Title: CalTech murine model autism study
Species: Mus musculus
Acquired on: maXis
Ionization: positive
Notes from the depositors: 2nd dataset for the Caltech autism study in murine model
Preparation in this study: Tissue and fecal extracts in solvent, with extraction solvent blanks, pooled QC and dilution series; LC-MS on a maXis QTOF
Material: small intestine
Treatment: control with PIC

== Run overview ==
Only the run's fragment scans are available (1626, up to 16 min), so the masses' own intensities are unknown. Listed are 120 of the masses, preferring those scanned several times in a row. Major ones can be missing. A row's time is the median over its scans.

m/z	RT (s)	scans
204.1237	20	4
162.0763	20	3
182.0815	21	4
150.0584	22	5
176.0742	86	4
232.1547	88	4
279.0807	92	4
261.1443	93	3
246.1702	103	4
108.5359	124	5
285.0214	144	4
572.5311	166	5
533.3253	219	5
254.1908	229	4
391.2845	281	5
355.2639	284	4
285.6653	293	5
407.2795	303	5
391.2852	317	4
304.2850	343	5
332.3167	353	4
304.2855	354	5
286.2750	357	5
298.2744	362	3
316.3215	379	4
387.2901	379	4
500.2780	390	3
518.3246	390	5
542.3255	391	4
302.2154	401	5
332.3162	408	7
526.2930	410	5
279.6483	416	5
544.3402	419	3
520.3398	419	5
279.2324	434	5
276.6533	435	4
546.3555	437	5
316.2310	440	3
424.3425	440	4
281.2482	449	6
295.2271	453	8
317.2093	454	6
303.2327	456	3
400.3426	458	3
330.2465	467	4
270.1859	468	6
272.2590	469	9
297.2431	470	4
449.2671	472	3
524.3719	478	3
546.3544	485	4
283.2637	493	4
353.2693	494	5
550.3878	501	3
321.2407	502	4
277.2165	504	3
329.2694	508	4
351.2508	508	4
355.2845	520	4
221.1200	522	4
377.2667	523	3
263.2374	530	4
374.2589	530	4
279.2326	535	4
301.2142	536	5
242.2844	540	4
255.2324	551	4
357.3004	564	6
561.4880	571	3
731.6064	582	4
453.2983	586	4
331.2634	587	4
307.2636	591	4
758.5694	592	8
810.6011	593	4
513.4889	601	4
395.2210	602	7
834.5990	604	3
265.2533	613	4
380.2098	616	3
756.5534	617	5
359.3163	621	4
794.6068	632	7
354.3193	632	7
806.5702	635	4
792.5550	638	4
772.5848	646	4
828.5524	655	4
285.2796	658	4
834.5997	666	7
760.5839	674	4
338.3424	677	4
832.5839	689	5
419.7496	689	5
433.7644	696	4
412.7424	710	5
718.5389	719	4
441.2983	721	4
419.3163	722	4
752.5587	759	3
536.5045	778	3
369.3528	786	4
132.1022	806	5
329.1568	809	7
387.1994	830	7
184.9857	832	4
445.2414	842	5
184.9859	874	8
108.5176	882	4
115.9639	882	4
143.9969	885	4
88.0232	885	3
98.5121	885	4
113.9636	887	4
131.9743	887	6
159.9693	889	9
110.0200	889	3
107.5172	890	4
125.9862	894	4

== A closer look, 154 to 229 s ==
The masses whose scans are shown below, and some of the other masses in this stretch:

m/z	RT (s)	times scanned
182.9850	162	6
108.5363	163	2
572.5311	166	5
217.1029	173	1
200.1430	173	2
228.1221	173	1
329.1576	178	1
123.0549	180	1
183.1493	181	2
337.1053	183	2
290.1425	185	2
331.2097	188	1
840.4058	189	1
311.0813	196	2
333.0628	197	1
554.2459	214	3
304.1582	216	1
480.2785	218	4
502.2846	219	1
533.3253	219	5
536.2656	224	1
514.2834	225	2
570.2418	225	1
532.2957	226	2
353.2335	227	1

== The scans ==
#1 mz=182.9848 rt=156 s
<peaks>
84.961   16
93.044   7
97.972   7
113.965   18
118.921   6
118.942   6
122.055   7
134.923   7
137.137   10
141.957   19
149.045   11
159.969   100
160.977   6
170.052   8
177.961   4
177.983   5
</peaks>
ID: Reads as inorganic or metal-containing ion.

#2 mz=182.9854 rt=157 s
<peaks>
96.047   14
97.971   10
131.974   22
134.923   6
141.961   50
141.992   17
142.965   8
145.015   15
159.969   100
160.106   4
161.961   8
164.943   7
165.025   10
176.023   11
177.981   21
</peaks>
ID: Reads as inorganic or metal-containing ion.

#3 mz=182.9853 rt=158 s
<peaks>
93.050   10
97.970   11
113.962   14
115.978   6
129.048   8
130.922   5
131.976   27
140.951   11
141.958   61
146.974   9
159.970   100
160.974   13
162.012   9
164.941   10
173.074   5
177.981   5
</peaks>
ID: Reads as inorganic or metal-containing ion.

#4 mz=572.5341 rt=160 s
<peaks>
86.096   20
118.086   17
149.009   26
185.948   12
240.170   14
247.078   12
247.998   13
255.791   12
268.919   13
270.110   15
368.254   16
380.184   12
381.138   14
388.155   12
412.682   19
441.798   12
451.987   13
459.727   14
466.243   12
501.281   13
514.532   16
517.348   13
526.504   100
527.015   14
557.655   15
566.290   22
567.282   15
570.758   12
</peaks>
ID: Small ions: 118.086 C5H12NO2+, 86.096 C5H12N+. Commonly read as 86.096 (leucine or isoleucine immonium), though other structures fit.

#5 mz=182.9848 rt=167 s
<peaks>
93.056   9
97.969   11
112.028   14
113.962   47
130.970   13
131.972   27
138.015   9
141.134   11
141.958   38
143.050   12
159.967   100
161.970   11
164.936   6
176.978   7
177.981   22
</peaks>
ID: Reads as inorganic or metal-containing ion.

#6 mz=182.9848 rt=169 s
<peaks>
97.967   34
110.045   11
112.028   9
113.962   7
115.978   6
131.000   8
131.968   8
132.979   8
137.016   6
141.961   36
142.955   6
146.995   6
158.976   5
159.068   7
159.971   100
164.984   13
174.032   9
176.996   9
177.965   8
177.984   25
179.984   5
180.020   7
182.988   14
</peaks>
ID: Reads as inorganic or metal-containing ion.

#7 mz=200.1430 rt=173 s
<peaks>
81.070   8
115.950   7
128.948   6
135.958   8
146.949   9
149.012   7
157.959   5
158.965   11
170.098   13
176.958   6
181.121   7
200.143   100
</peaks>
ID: Tentative composition C14H18N+. A better scan would help confirm this.

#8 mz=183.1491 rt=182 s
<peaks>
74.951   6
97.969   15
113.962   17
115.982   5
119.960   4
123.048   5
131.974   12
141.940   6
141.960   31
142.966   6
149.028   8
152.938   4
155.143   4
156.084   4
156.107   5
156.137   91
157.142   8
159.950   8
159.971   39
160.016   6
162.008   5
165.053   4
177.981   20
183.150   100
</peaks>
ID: Ion C10H19N2O+, likely [M+H]+ of C10H18N2O; structure open.

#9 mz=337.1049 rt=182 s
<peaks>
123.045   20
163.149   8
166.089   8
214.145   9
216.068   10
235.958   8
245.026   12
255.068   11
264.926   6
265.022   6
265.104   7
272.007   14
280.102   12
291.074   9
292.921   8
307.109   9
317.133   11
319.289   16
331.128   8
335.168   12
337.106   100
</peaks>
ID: Ion formula C18H18NaO5+; adduct and structure open. This ion alone may not settle the call.

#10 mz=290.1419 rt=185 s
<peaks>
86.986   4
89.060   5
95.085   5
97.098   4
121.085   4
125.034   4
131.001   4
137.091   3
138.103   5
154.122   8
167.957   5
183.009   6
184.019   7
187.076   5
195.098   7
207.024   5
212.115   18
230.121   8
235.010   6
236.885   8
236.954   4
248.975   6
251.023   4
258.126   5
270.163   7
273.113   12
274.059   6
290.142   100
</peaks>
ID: Losses from the precursor: C2H4O2 to 230.121. Small ions: 138.103 C7H12N3+, 89.060 C4H9O2+. Commonly read as 89.060 (polyethylene glycol unit), though other structures fit.

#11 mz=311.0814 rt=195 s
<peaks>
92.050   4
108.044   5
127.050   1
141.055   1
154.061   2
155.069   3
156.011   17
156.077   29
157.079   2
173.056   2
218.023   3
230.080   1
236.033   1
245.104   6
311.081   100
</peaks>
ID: C12H14N4O4S, seen as [M+H]+. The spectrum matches Sulfadimethoxine, COc1cc(NS(=O)(=O)c2ccc(N)cc2)nc(OC)n1 (MSI level 2). The spectrum does not separate it from Sulfadoxine (COc1ncnc(NS(=O)(=O)c2ccc(N)cc2)c1OC). (Benzenoids > Benzene and substituted derivatives).
Peaks: 92.050 C6H6N+; 108.044 C6H6NO+; 127.050 C5H7N2O2+ loss of C7H8N2O2S; 154.061 C6H8N3O2+ loss of C6H7NO2S; 156.011 C6H6NO2S+ loss of C6H9N3O2; 156.077 C6H10N3O2+ loss of C6H5NO2S; 173.056 C6H9N2O4+ loss of C6H6N2S; 218.023 C6H8N3O4S+ loss of C6H7N; 245.104 C12H13N4O2+ loss of H2O2S; 311.081 C12H15N4O4S+ (precursor)

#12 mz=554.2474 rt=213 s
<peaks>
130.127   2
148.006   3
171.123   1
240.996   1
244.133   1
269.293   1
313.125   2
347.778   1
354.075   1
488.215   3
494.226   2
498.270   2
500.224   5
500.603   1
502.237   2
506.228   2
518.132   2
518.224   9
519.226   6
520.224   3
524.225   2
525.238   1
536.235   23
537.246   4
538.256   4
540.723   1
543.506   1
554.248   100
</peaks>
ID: Losses from the precursor: H2O to 536.235, 2 H2O to 518.224. Ranked ion formulas (unconfirmed): C27H37N3NaO8+, score 0.51. The first would be C27H37N3O8 as [M+Na]+. Under C27H37N3NaO8+: fragments: 536.235 C27H35N3NaO7+, 500.224 C25H35NNaO8+, 494.226 C25H33N3NaO6+, 313.125 C13H22NaO7+, 244.133 C15H18NO2+.

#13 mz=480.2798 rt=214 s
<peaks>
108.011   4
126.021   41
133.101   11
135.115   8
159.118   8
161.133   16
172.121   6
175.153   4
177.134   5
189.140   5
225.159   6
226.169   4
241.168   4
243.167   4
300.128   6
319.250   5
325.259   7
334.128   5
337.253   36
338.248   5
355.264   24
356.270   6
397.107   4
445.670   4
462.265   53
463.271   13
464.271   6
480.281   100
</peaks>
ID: Small ions: 161.133 C12H17+, 133.101 C10H13+.

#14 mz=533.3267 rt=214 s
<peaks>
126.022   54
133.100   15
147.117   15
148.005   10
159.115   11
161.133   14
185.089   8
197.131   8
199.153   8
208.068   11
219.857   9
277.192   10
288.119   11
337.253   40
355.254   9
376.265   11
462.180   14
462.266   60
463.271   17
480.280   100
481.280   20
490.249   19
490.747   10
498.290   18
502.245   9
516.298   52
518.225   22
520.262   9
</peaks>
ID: Ion formula C26H49N2O7S+; adduct and structure open. Likely class: Steroids and steroid derivatives.
Peaks: 126.022 C2H8NO3S+; 133.100 C10H13+; 147.117 C11H15+; 161.133 C12H17+; 288.119 C13H20O7+•; 462.266 C26H40NO4S+; 498.290 C26H44NO6S+ loss of H2O + NH3; 516.298 C26H46NO7S+ loss of NH3

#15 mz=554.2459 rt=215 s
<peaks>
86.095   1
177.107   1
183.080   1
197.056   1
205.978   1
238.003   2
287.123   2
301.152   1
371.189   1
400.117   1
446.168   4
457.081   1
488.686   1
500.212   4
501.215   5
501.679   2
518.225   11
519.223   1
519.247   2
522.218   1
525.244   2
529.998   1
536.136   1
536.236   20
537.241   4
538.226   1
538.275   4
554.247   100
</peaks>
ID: Losses from the precursor: H2O to 536.236, 2 H2O to 518.225, 3 H2O to 500.212.

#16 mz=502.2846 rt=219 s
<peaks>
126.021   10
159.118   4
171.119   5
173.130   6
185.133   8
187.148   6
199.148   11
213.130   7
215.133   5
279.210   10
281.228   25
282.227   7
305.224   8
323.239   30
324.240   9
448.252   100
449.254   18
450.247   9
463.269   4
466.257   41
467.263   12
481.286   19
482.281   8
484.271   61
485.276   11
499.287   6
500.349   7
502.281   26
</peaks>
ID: Tentatively CC(CC(=O)NCCS(=O)(=O)O)C1CCC2C3C(O)CC4CC(O)CCC4(C)C3CC(O)C12C or a related isomer (C25H43NO7S, [M+H]+). Likely class: Steroids and steroid derivatives.
Peaks: 171.119 C10H19S+; 185.133 C14H17+; 187.148 C14H19+; 199.148 C15H19+; 213.130 C12H21OS+; 448.252 C25H38NO4S+ loss of 3 H2O; 484.271 C25H42NO6S+ loss of H2O; 502.281 C25H44NO7S+ (precursor)

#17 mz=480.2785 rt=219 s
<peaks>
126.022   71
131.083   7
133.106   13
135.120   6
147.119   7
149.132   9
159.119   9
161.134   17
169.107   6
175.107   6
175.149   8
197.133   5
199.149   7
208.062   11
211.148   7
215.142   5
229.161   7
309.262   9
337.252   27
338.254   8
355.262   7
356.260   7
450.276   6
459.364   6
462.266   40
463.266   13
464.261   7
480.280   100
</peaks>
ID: Ion formula C26H42NO5S+; adduct and structure open. Likely class: Steroids and steroid derivatives. May be an in-source fragment.
Peaks: 126.022 C2H8NO3S+; 149.132 C11H17+; 197.133 C15H17+; 211.148 C16H19+; 309.262 C20H37S+ loss of C6H5NO5; 337.252 C24H33O+; 355.262 C24H35O2+ loss of C2H7NO3S; 462.266 C26H40NO4S+ loss of H2O; 480.280 C26H42NO5S+ (precursor)

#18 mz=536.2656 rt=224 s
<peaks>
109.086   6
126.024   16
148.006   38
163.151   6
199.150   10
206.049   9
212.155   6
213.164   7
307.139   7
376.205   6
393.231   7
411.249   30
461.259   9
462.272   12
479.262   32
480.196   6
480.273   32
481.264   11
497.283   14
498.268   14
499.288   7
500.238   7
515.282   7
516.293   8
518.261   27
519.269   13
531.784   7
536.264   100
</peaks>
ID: Ion formula C26H43NNaO7S+; adduct and structure open.

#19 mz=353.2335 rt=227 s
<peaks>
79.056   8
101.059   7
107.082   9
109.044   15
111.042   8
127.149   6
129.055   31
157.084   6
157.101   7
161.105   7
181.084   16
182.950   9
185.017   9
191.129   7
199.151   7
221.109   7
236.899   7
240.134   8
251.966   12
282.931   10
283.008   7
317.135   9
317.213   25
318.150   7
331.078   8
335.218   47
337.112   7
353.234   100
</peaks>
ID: Ion formula C20H33O5+; adduct and structure open. A better scan would help confirm this.

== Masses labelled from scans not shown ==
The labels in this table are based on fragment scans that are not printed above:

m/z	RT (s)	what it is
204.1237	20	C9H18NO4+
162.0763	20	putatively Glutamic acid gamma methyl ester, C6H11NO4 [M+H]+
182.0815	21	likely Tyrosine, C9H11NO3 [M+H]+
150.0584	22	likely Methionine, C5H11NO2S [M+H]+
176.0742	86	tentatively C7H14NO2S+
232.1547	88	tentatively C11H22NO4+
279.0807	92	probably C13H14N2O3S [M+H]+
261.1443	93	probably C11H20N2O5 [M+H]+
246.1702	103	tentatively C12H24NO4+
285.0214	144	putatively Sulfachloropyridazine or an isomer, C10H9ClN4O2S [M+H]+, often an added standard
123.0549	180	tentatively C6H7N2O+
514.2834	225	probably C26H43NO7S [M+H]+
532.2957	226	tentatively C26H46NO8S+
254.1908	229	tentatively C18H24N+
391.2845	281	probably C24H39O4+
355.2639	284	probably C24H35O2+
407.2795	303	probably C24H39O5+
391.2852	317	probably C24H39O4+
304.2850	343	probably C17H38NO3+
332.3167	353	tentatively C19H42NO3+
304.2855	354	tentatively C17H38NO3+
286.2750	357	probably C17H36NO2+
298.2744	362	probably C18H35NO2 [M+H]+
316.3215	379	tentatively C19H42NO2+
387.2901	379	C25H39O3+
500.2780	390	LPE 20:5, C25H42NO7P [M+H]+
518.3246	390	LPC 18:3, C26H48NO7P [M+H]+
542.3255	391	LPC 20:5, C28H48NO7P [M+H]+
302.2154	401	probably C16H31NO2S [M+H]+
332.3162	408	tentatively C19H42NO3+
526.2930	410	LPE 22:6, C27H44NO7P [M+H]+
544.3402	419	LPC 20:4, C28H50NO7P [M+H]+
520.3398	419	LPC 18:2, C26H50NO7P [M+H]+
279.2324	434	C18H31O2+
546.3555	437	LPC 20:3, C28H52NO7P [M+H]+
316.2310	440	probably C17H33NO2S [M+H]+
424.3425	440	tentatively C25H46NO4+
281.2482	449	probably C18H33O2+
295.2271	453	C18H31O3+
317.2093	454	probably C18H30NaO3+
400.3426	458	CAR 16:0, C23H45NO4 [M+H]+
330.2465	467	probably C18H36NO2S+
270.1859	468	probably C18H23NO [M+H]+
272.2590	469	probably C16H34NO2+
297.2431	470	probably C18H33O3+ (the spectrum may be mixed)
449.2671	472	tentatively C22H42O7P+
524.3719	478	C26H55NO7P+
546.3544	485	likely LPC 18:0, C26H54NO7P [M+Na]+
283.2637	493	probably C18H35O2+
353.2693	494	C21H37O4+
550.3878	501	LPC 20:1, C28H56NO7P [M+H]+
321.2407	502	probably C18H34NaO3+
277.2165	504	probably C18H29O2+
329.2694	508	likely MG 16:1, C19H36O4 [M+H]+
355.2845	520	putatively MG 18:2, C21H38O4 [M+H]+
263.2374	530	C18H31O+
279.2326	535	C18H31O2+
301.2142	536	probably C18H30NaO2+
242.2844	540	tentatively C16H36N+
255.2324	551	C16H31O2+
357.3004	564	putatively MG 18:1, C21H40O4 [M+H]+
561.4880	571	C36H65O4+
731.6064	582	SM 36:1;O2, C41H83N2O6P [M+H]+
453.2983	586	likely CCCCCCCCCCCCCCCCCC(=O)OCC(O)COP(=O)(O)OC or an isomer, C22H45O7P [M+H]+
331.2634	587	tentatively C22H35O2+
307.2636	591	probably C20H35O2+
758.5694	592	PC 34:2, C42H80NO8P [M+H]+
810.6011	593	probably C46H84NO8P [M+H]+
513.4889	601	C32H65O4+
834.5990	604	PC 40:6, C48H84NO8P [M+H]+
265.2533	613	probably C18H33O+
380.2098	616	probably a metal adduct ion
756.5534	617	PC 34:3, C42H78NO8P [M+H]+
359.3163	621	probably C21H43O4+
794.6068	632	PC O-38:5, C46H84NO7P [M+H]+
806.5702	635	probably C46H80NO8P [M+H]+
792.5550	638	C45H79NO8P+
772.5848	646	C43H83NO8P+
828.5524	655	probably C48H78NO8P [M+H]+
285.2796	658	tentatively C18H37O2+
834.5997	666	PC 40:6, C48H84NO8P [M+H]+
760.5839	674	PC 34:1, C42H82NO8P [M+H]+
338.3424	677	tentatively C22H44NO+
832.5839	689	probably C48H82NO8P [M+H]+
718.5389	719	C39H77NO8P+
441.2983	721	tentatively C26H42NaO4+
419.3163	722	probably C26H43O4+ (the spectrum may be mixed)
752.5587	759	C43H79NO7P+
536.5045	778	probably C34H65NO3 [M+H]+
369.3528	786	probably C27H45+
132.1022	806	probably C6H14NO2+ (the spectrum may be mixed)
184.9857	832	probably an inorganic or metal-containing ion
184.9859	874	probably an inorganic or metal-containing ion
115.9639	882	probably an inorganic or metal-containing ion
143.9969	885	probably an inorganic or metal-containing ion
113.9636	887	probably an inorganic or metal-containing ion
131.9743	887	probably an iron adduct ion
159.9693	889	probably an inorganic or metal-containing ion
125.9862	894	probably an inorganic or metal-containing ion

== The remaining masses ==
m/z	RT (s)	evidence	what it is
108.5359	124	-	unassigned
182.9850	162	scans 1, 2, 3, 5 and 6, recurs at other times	probably an inorganic or metal-containing ion (perhaps background, or a peak's tail)
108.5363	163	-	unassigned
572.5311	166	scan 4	unassigned
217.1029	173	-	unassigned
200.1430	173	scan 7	tentatively C14H18N+
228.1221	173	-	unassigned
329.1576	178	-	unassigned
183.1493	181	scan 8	probably C10H18N2O [M+H]+
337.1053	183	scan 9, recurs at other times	probably C18H18NaO5+ (perhaps background, or a peak's tail)
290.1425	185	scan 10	unassigned
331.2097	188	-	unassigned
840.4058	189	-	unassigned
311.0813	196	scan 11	putatively Sulfadimethoxine or an isomer, C12H14N4O4S [M+H]+, often an added standard
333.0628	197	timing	probably [M+Na]+ of the molecule that gives 311.0813 (putatively Sulfadimethoxine or an isomer), often an added standard
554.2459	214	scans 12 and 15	unassigned
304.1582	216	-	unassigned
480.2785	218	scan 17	C26H42NO5S+
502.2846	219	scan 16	tentatively CC(CC(=O)NCCS(=O)(=O)O)C1CCC2C3C(O)CC4CC(O)CCC4(C)C3CC(O)C12C or an isomer, C25H43NO7S [M+H]+
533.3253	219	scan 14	C26H49N2O7S+
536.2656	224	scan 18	probably C26H43NNaO7S+
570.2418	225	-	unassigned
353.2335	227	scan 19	probably C20H33O5+
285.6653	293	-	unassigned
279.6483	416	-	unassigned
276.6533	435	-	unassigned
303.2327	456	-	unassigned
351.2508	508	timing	probably [M+Na]+ of the molecule that gives 329.2694 (likely MG 16:1)
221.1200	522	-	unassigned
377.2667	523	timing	probably [M+Na]+ of the molecule that gives 355.2845 (putatively MG 18:2)
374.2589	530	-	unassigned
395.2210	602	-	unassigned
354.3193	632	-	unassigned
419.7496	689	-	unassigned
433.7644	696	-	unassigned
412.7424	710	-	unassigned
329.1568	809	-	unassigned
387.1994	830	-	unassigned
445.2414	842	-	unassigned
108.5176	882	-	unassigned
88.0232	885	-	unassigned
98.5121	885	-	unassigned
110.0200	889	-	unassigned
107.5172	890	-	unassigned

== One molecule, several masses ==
- At 196 s, 2 masses probably come from one molecule, putatively Sulfadimethoxine or an isomer (C12H14N4O4S), often an added standard: 311.0813 [M+H]+ and 333.0628 [M+Na]+.
- At 508 s, 2 masses probably come from one molecule, likely MG 16:1 (C19H36O4): 329.2694 [M+H]+ and 351.2508 [M+Na]+.
- At 520 s, 2 masses probably come from one molecule, putatively MG 18:2 (C21H38O4): 355.2845 [M+H]+ and 377.2667 [M+Na]+.